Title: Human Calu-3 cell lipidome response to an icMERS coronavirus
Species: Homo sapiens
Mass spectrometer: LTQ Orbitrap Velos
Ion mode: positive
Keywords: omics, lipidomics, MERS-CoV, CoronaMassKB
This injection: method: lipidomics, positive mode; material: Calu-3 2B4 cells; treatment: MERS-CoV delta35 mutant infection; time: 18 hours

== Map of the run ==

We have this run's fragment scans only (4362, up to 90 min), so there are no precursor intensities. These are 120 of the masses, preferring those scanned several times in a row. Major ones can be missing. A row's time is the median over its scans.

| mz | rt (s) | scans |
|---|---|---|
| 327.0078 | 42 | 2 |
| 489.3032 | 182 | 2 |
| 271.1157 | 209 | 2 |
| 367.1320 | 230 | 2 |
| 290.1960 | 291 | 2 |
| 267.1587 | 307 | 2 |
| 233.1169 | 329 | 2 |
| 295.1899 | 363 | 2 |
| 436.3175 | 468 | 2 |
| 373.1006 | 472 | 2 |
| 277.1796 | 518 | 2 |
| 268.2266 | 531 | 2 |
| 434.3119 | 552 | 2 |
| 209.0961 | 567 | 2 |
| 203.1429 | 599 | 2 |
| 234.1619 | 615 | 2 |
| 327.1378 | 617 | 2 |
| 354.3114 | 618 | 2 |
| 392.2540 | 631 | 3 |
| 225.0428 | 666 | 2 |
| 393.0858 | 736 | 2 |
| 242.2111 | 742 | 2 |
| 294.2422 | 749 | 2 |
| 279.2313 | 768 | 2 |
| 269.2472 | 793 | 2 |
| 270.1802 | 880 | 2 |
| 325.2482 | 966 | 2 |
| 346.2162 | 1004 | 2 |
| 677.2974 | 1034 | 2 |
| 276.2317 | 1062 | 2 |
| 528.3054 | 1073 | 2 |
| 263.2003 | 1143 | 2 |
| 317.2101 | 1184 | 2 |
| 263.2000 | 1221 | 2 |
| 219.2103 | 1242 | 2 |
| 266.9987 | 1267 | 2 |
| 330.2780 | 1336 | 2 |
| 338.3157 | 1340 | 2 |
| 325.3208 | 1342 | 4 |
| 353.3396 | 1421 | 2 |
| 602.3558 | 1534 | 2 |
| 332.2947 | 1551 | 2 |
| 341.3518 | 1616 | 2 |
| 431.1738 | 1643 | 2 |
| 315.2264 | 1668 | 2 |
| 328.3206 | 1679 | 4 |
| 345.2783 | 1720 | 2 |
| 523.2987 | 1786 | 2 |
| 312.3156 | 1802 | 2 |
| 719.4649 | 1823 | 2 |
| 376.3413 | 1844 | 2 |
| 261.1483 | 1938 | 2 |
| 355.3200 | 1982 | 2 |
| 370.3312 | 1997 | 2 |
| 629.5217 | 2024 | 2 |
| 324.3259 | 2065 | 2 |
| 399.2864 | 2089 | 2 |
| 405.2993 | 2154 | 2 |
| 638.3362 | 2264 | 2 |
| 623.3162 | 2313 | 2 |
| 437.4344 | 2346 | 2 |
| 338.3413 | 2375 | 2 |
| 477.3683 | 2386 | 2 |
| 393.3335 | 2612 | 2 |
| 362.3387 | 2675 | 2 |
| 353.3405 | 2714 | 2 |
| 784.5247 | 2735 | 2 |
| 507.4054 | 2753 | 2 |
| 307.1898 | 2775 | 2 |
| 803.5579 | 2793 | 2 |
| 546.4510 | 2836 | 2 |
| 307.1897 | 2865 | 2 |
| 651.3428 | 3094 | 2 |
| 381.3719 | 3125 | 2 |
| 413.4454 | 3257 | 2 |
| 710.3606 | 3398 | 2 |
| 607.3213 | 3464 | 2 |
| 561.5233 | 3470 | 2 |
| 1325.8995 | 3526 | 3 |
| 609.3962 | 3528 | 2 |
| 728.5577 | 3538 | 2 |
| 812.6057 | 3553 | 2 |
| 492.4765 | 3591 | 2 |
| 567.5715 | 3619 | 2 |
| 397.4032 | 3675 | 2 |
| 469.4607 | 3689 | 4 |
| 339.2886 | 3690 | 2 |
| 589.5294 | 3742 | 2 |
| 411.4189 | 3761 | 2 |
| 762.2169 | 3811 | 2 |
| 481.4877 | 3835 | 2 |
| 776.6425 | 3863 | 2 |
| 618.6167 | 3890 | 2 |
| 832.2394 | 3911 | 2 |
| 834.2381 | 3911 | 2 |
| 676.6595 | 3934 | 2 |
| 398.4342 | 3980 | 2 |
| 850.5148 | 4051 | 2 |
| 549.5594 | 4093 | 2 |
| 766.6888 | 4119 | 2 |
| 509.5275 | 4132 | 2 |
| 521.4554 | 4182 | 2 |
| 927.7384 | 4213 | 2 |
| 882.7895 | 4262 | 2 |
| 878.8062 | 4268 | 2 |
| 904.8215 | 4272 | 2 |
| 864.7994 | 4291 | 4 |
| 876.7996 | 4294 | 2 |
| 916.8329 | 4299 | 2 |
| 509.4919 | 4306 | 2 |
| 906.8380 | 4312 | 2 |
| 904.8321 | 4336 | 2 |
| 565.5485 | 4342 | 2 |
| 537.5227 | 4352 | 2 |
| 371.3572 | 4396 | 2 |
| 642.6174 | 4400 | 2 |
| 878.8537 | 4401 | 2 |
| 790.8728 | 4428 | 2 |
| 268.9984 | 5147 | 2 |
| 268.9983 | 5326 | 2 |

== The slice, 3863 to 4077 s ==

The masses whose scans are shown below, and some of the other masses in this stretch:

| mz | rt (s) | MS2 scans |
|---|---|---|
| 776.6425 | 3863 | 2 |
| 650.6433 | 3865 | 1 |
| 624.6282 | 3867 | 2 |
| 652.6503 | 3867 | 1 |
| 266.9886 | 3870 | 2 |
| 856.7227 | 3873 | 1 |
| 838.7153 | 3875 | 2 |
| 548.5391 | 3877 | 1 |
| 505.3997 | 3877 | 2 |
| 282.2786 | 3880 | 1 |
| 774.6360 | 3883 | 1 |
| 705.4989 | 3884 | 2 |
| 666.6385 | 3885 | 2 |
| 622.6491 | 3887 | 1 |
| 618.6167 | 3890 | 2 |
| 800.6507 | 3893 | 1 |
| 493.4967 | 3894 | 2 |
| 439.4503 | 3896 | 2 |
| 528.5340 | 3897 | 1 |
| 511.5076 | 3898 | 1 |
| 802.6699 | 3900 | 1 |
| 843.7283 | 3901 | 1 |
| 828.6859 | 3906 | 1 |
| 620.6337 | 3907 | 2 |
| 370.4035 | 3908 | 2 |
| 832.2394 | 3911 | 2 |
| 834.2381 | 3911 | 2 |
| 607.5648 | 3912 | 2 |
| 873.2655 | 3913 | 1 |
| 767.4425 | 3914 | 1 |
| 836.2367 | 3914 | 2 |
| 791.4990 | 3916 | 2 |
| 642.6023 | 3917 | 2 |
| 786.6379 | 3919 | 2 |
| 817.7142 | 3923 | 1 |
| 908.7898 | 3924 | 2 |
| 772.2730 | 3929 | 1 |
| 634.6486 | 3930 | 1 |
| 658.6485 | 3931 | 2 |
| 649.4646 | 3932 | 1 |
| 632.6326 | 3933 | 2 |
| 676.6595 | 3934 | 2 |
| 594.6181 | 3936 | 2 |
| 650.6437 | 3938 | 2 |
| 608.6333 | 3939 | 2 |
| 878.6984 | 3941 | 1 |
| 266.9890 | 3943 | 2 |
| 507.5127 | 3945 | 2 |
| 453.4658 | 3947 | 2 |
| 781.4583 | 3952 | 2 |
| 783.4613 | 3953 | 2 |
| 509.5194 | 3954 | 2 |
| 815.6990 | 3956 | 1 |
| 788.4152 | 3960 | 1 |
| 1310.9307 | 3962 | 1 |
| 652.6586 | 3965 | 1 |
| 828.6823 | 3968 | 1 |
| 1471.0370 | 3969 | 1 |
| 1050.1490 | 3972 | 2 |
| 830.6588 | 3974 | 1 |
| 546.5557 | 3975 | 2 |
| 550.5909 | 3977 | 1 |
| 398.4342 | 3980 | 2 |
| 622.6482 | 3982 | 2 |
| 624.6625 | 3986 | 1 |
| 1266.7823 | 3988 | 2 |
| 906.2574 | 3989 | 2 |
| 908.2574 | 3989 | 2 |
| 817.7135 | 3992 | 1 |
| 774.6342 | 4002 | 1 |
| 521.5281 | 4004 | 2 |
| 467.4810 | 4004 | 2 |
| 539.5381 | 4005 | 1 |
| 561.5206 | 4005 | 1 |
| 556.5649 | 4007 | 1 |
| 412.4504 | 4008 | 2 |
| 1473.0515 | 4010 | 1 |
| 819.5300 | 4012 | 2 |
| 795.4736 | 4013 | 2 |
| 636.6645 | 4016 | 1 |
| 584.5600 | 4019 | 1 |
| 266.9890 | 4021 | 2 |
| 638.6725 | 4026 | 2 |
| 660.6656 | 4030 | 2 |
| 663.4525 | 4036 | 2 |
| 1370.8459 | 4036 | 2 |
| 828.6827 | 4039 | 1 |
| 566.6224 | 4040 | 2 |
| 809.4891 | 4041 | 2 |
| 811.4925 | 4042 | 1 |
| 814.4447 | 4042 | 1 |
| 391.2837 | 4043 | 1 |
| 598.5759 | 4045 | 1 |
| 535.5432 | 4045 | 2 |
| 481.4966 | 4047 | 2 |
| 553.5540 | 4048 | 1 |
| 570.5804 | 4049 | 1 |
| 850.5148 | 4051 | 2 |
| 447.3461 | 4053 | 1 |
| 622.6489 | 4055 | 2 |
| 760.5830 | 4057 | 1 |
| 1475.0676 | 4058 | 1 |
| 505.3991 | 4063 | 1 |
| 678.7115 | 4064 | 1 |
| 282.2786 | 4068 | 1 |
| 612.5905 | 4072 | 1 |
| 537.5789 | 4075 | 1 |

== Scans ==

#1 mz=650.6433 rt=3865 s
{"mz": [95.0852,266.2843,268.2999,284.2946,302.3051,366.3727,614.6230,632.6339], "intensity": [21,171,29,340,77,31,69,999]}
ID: Tentatively the lipid Cer 42:1;O2 (C42H83NO3, [M+H]+). Confidence 0.67.
Peak assignments:
- 632.6339: C42H82NO2+ loss of H2O
- 614.6230: C42H80NO+ loss of 2 H2O
- 302.3051: C18H40NO2+
- 284.2946: C18H38NO+
- 266.2843: C18H36N+

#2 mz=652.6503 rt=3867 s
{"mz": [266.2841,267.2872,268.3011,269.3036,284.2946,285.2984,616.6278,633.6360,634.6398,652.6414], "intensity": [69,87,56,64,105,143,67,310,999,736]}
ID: Composition C42H84NO3+; not identified further. The selected precursor is its M+2 isotope peak.

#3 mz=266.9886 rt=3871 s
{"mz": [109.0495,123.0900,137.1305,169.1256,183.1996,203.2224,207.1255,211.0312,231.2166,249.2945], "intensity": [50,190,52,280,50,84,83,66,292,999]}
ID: Reads as inorganic or metal-containing ion. This scan alone may not settle the call. Confidence 0.78.

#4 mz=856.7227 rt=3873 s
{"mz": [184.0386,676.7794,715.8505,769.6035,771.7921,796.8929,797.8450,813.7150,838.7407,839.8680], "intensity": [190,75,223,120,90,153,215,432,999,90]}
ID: Tentative composition C50H98NO9+. This scan alone may not settle the call.

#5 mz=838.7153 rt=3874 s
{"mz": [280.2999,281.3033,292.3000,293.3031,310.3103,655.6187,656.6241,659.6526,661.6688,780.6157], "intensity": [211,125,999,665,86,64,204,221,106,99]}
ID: Tentatively the lipid HexCer 44:2;O2 (C50H95NO8, [M+H]+). Confidence 0.58.
Peak assignments:
- 656.6241: C48H80+•
- 310.3103: C20H40NO+
- 292.3000: C20H38N+
- 280.2999: C19H38N+

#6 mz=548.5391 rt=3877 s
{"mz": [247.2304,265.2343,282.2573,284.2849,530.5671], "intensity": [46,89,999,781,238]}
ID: Tentative composition C36H70NO2+. This scan alone may not settle the call. Some main peaks are unassigned, so the spectrum may be mixed.

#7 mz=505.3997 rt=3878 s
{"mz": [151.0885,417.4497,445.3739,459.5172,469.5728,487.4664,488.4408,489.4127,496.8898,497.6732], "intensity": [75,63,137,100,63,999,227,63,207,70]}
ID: Tentative composition C30H53N2O4+. This scan alone may not settle the call.

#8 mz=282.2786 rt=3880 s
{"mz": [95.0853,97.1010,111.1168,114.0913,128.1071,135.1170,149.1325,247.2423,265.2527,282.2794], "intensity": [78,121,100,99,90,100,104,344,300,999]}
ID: Tentatively the lipid FA 18:1 amide (C18H35NO, [M+H]+). Confidence 0.61.
Peak assignments:
- 282.2794: precursor
- 265.2527: C18H33O+ loss of NH3
- 247.2423: C18H31+ loss of H2O + NH3
- 149.1325: C11H17+
- 135.1170: C10H15+
- 128.1071: C7H14NO+
- 114.0913: C6H12NO+
- 111.1168: C8H15+
- 97.1010: C7H13+
- 95.0853: C7H11+

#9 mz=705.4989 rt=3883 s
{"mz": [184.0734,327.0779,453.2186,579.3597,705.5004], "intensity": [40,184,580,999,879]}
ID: Tentative composition C42H70N2NaO3S+. This scan alone may not settle the call. Confidence 0.70.
Peak assignments:
- 705.5004: precursor
- 579.3597: C33H52N2NaO3S+
- 453.2186: C24H34N2NaO3S+

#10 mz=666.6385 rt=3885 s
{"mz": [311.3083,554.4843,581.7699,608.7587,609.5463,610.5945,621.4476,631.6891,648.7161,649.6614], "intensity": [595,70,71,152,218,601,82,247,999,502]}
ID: Tentative composition C42H84NO4+. Some main peaks are unassigned, so the spectrum may be mixed.

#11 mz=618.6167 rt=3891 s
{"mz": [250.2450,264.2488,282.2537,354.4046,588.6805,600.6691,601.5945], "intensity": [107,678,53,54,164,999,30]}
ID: Composition C41H80NO2+; not identified further. This scan alone may not settle the call. Some main peaks are unassigned, so the spectrum may be mixed.

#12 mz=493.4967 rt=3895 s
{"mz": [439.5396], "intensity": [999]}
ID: Tentative composition C33H65O2+. This scan alone may not settle the call. Some main peaks are unassigned, so the spectrum may be mixed.

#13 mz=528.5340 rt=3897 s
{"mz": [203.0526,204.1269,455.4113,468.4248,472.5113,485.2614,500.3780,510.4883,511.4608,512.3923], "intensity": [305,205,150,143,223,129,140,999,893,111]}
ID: Tentative composition C33H70NO3+. This scan alone may not settle the call. Some main peaks are unassigned, so the spectrum may be mixed.

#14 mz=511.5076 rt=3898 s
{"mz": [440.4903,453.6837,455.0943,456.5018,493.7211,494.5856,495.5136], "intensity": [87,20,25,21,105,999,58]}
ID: Composition C33H67O3+; not identified further. This scan alone may not settle the call.

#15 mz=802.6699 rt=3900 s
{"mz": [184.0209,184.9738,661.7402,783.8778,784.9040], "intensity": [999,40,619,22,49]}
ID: Tentative composition C46H93NO7P+. Another ion of the same compound would help confirm this. Some main peaks are unassigned, so the spectrum may be mixed.

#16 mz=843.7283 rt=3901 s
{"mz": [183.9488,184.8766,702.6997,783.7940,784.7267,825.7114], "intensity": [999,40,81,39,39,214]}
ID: Tentative composition C49H100N2O6P+. This scan alone may not settle the call. Some main peaks are unassigned, so the spectrum may be mixed.

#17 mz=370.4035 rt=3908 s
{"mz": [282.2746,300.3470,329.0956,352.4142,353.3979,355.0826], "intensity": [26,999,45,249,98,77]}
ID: Composition C24H52NO+; not identified further. This scan alone may not settle the call. Some main peaks are unassigned, so the spectrum may be mixed.

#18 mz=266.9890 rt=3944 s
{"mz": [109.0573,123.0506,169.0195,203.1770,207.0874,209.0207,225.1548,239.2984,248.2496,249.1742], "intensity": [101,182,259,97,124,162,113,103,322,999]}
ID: Reads as inorganic or metal-containing ion. This scan alone may not settle the call. Confidence 0.78.

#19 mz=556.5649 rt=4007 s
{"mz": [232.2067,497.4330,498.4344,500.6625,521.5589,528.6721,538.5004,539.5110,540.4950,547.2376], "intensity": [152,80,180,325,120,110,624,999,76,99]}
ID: Tentative composition C35H74NO3+.

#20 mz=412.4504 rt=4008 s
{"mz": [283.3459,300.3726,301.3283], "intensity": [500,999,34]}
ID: Composition C27H58NO+; not identified further. This scan alone may not settle the call.

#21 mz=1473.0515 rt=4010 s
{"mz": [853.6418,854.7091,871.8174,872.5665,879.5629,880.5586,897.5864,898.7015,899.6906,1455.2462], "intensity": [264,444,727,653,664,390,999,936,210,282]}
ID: Tentative composition C81H152NO17P2+. Some main peaks are unassigned, so the spectrum may be mixed.

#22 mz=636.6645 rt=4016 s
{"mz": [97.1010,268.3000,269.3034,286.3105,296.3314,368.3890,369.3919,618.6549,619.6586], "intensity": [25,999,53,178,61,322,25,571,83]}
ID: Tentatively N-[(2S,3R)-3-hydroxyoctadecan-2-yl]tetracosanamide, CCCCCCCCCCCCCCCCCCCCCCCC(=O)NC(C)C(O)CCCCCCCCCCCCCCC or a related isomer (C42H85NO2, [M+H]+). Confidence 0.52.
Peak assignments:
- 618.6549: C42H84NO+ loss of H2O
- 368.3890: C24H50NO+
- 296.3314: C20H42N+
- 286.3105: C18H40NO+
- 268.3000: C18H38N+

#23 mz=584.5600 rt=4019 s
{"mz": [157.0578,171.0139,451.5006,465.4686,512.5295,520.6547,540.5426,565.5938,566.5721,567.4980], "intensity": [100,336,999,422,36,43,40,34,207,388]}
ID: Tentative composition C36H74NO4+. This scan alone may not settle the call. Some main peaks are unassigned, so the spectrum may be mixed.

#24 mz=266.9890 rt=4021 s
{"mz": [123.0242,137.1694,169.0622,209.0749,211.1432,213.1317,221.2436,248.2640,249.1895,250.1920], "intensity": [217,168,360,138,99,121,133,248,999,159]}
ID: Reads as inorganic or metal-containing ion. This scan alone may not settle the call. Confidence 0.78.

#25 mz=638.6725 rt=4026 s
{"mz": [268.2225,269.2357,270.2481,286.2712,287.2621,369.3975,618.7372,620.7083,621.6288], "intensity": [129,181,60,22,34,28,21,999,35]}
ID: Tentative composition C42H86NO2+. The selected precursor is its M+2 isotope peak.

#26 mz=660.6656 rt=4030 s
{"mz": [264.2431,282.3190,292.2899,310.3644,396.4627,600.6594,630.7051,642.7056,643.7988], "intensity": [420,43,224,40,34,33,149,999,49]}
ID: Reads as inorganic or metal-containing ion. Confidence 0.80.

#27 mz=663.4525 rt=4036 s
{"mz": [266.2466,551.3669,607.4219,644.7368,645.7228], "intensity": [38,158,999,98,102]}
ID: Composition C42H64O4P+; not identified further. This scan alone may not settle the call.

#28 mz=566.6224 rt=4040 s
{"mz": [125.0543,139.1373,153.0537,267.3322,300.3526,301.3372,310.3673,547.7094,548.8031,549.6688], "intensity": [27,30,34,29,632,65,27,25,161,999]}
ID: Tentative composition C38H80NO+. This scan alone may not settle the call. Some main peaks are unassigned, so the spectrum may be mixed.

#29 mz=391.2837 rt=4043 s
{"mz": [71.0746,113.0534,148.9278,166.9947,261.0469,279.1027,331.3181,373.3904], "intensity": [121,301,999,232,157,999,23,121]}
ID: Tentative composition C24H39O4+. This scan alone may not settle the call. Some main peaks are unassigned, so the spectrum may be mixed.

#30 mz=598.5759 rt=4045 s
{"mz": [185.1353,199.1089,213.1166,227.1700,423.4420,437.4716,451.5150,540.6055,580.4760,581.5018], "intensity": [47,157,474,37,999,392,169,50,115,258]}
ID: Tentative composition C37H76NO4+. This scan alone may not settle the call. Confidence 0.73.
Peak assignments:
- 437.4716: C30H61O+

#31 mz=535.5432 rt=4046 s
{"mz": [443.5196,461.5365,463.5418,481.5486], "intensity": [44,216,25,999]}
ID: Reads as inorganic or metal-containing ion. This scan alone may not settle the call. Confidence 0.78.

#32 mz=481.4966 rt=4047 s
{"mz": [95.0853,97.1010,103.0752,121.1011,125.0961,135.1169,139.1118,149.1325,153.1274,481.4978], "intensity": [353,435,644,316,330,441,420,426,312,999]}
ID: Tentatively Methyl hentriacontanoate, CCCCCCCCCCCCCCCCCCCCCCCCCCCCCCC(=O)OC or a related isomer (C32H64O2, [M+H]+). Confidence 0.51.
Structure candidates for C32H64O2 [M+H]+, most likely first:
- Methyl hentriacontanoate, CCCCCCCCCCCCCCCCCCCCCCCCCCCCCCC(=O)OC 21%
- ethyl triacontanoate, CCCCCCCCCCCCCCCCCCCCCCCCCCCCCC(=O)OCC 5%
- hexyl hexacosanoate, CCCCCCCCCCCCCCCCCCCCCCCCCC(=O)OCCCCCC 4%
- other 70%
Peak assignments:
- 481.4978: precursor
- 153.1274: C10H17O+
- 149.1325: C11H17+
- 139.1118: C9H15O+
- 135.1169: C10H15+
- 125.0961: C8H13O+
- 121.1011: C9H13+
- 103.0752: C5H11O2+
- 97.1010: C7H13+
- 95.0853: C7H11+

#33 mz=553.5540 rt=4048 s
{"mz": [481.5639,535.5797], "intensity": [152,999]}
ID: Reads as inorganic or metal-containing ion. This scan alone may not settle the call. Confidence 0.78.

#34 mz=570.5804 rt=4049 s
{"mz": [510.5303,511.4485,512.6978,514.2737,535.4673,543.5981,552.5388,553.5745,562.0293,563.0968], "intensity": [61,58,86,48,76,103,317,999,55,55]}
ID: Tentative composition C36H76NO3+. This scan alone may not settle the call.

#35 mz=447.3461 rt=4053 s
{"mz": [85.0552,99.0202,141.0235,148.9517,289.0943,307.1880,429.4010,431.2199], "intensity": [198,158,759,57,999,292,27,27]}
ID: Tentative composition C28H47O4+. This scan alone may not settle the call. Some main peaks are unassigned, so the spectrum may be mixed.

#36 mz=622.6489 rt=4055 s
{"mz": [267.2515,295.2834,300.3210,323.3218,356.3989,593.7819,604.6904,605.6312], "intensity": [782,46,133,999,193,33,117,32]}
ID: Tentative composition C41H84NO2+. This scan alone may not settle the call. Some main peaks are unassigned, so the spectrum may be mixed.

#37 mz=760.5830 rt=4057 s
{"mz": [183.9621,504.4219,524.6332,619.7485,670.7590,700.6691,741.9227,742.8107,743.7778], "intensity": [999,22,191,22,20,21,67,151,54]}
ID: Composition C42H83NO8P+; not identified further. This scan alone may not settle the call.

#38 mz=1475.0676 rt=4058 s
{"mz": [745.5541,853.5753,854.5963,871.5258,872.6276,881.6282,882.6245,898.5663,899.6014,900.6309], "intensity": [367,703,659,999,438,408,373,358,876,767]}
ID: Tentative composition C81H154NO17P2+. Some main peaks are unassigned, so the spectrum may be mixed.

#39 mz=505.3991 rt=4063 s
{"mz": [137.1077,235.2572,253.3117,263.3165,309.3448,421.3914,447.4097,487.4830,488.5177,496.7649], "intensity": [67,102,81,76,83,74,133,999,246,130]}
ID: Tentative composition C30H53N2O4+. This scan alone may not settle the call.

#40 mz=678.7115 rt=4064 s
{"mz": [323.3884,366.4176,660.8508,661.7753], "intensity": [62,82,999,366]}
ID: Reads as inorganic or metal-containing ion. This scan alone may not settle the call. Confidence 0.78.

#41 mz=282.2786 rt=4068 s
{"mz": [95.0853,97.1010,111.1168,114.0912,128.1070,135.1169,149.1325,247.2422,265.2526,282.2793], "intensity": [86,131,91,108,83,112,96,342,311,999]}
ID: Tentatively the lipid FA 18:1 amide (C18H35NO, [M+H]+). Confidence 0.61.
Peak assignments:
- 282.2793: precursor
- 265.2526: C18H33O+ loss of NH3
- 247.2422: C18H31+ loss of H2O + NH3
- 149.1325: C11H17+
- 135.1169: C10H15+
- 128.1070: C7H14NO+
- 114.0912: C6H12NO+
- 111.1168: C8H15+
- 97.1010: C7H13+
- 95.0853: C7H11+

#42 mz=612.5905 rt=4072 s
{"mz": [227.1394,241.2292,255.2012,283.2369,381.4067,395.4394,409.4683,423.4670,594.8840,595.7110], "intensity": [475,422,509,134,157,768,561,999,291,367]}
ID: Tentative composition C38H78NO4+. Some main peaks are unassigned, so the spectrum may be mixed.

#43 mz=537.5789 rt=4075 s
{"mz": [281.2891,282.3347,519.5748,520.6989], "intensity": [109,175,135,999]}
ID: Reads as inorganic or metal-containing ion. Confidence 0.65.

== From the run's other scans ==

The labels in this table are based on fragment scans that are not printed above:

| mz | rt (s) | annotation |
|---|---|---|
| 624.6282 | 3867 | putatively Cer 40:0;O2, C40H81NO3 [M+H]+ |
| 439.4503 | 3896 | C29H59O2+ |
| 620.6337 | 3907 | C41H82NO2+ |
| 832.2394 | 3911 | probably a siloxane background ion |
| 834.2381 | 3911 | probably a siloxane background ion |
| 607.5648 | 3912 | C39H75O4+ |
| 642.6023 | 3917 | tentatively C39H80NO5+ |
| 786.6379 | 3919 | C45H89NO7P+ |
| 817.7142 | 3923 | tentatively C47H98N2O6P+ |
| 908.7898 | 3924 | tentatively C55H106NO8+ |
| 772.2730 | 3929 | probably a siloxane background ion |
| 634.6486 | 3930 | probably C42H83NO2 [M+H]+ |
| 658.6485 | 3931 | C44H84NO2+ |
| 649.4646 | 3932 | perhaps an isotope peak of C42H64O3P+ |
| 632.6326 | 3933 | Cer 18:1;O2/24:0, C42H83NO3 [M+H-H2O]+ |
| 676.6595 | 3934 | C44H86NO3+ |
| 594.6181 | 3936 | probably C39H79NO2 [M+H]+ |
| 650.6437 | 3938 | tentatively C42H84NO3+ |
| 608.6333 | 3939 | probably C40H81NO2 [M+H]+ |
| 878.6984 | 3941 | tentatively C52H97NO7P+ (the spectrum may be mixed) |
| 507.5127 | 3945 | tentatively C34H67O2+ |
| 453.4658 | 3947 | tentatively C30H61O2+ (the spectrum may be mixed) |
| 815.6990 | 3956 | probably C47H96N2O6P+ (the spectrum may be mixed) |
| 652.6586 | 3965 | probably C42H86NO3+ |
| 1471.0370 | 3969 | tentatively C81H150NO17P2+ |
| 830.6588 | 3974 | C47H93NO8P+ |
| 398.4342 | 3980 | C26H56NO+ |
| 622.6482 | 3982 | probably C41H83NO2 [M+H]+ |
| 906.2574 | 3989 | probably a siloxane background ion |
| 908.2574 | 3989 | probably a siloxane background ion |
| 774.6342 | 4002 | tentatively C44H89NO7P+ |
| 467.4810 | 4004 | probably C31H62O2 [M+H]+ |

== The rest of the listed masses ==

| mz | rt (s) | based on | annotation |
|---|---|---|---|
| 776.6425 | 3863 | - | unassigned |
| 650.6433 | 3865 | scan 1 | tentatively Cer 42:1;O2, C42H83NO3 [M+H]+ |
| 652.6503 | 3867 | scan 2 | perhaps an isotope peak of C42H84NO3+ |
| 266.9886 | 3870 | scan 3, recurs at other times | probably an inorganic or metal-containing ion (perhaps background, or a peak's tail) |
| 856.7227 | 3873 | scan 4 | tentatively C50H98NO9+ |
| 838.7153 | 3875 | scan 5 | tentatively HexCer 44:2;O2, C50H95NO8 [M+H]+ |
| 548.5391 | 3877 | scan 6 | tentatively C36H70NO2+ (the spectrum may be mixed) |
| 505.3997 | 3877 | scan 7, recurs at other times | tentatively C30H53N2O4+ (perhaps background, or a peak's tail) |
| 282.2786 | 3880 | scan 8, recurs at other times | tentatively FA 18:1 amide, C18H35NO [M+H]+, usually a lab contaminant (perhaps background, or a peak's tail) |
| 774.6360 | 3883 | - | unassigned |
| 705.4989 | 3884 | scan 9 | tentatively C42H70N2NaO3S+ |
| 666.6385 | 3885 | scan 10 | tentatively C42H84NO4+ (the spectrum may be mixed) |
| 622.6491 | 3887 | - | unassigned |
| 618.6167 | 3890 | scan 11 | probably C41H80NO2+ (the spectrum may be mixed) |
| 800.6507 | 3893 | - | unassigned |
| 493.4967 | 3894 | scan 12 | tentatively C33H65O2+ (the spectrum may be mixed) |
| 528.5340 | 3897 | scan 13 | tentatively C33H70NO3+ (the spectrum may be mixed) |
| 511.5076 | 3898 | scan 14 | probably C33H67O3+ |
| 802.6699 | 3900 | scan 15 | tentatively C46H93NO7P+ (the spectrum may be mixed) |
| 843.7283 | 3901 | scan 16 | tentatively C49H100N2O6P+ (the spectrum may be mixed) |
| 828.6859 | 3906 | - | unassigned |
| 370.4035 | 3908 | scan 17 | probably C24H52NO+ (the spectrum may be mixed) |
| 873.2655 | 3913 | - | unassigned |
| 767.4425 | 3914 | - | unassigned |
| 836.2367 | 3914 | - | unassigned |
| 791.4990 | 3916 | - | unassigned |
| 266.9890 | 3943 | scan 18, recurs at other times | probably an inorganic or metal-containing ion (perhaps background, or a peak's tail) |
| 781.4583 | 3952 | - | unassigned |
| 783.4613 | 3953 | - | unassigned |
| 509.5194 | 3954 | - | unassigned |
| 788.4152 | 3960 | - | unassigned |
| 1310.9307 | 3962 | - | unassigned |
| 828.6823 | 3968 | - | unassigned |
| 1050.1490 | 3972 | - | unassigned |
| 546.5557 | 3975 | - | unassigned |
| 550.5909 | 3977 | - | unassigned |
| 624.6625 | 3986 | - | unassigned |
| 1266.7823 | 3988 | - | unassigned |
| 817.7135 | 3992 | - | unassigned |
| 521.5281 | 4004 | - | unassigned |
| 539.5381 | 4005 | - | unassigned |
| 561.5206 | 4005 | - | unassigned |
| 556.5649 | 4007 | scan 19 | tentatively C35H74NO3+ |
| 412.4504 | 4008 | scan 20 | probably C27H58NO+ |
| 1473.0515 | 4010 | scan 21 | tentatively C81H152NO17P2+ (the spectrum may be mixed) |
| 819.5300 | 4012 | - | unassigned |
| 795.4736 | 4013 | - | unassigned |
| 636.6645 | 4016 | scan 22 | tentatively N-[(2S,3R)-3-hydroxyoctadecan-2-yl]tetracosanamide or an isomer, C42H85NO2 [M+H]+ |
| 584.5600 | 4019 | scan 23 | tentatively C36H74NO4+ (the spectrum may be mixed) |
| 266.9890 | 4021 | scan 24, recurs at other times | probably an inorganic or metal-containing ion (perhaps background, or a peak's tail) |
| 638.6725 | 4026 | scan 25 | perhaps an isotope peak of C42H86NO2+ |
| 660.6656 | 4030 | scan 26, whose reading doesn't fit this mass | unassigned |
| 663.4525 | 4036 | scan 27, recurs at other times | probably C42H64O4P+ (perhaps background, or a peak's tail) |
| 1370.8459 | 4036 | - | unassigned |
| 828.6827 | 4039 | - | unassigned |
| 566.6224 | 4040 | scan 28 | tentatively C38H80NO+ (the spectrum may be mixed) |
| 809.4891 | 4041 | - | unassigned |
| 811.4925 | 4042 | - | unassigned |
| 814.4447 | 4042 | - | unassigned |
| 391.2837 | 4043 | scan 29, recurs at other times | tentatively C24H39O4+ (the spectrum may be mixed) (perhaps background, or a peak's tail) |
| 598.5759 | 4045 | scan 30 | tentatively C37H76NO4+ |
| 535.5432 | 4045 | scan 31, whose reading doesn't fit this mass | unassigned |
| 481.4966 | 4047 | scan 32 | tentatively Methyl hentriacontanoate or an isomer, C32H64O2 [M+H]+ |
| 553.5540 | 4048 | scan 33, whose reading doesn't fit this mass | unassigned |
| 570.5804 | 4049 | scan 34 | tentatively C36H76NO3+ |
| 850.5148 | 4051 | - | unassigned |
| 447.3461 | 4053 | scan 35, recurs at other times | tentatively C28H47O4+ (the spectrum may be mixed) (perhaps background, or a peak's tail) |
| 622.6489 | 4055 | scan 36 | tentatively C41H84NO2+ (the spectrum may be mixed) |
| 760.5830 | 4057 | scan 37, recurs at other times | probably C42H83NO8P+ (perhaps background, or a peak's tail) |
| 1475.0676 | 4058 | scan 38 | tentatively C81H154NO17P2+ (the spectrum may be mixed) |
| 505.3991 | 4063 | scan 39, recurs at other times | tentatively C30H53N2O4+ (perhaps background, or a peak's tail) |
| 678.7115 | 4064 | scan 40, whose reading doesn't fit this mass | unassigned |
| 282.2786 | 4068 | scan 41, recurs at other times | tentatively FA 18:1 amide, C18H35NO [M+H]+, usually a lab contaminant (perhaps background, or a peak's tail) |
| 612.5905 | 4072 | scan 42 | tentatively C38H78NO4+ (the spectrum may be mixed) |
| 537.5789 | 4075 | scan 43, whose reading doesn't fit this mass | unassigned |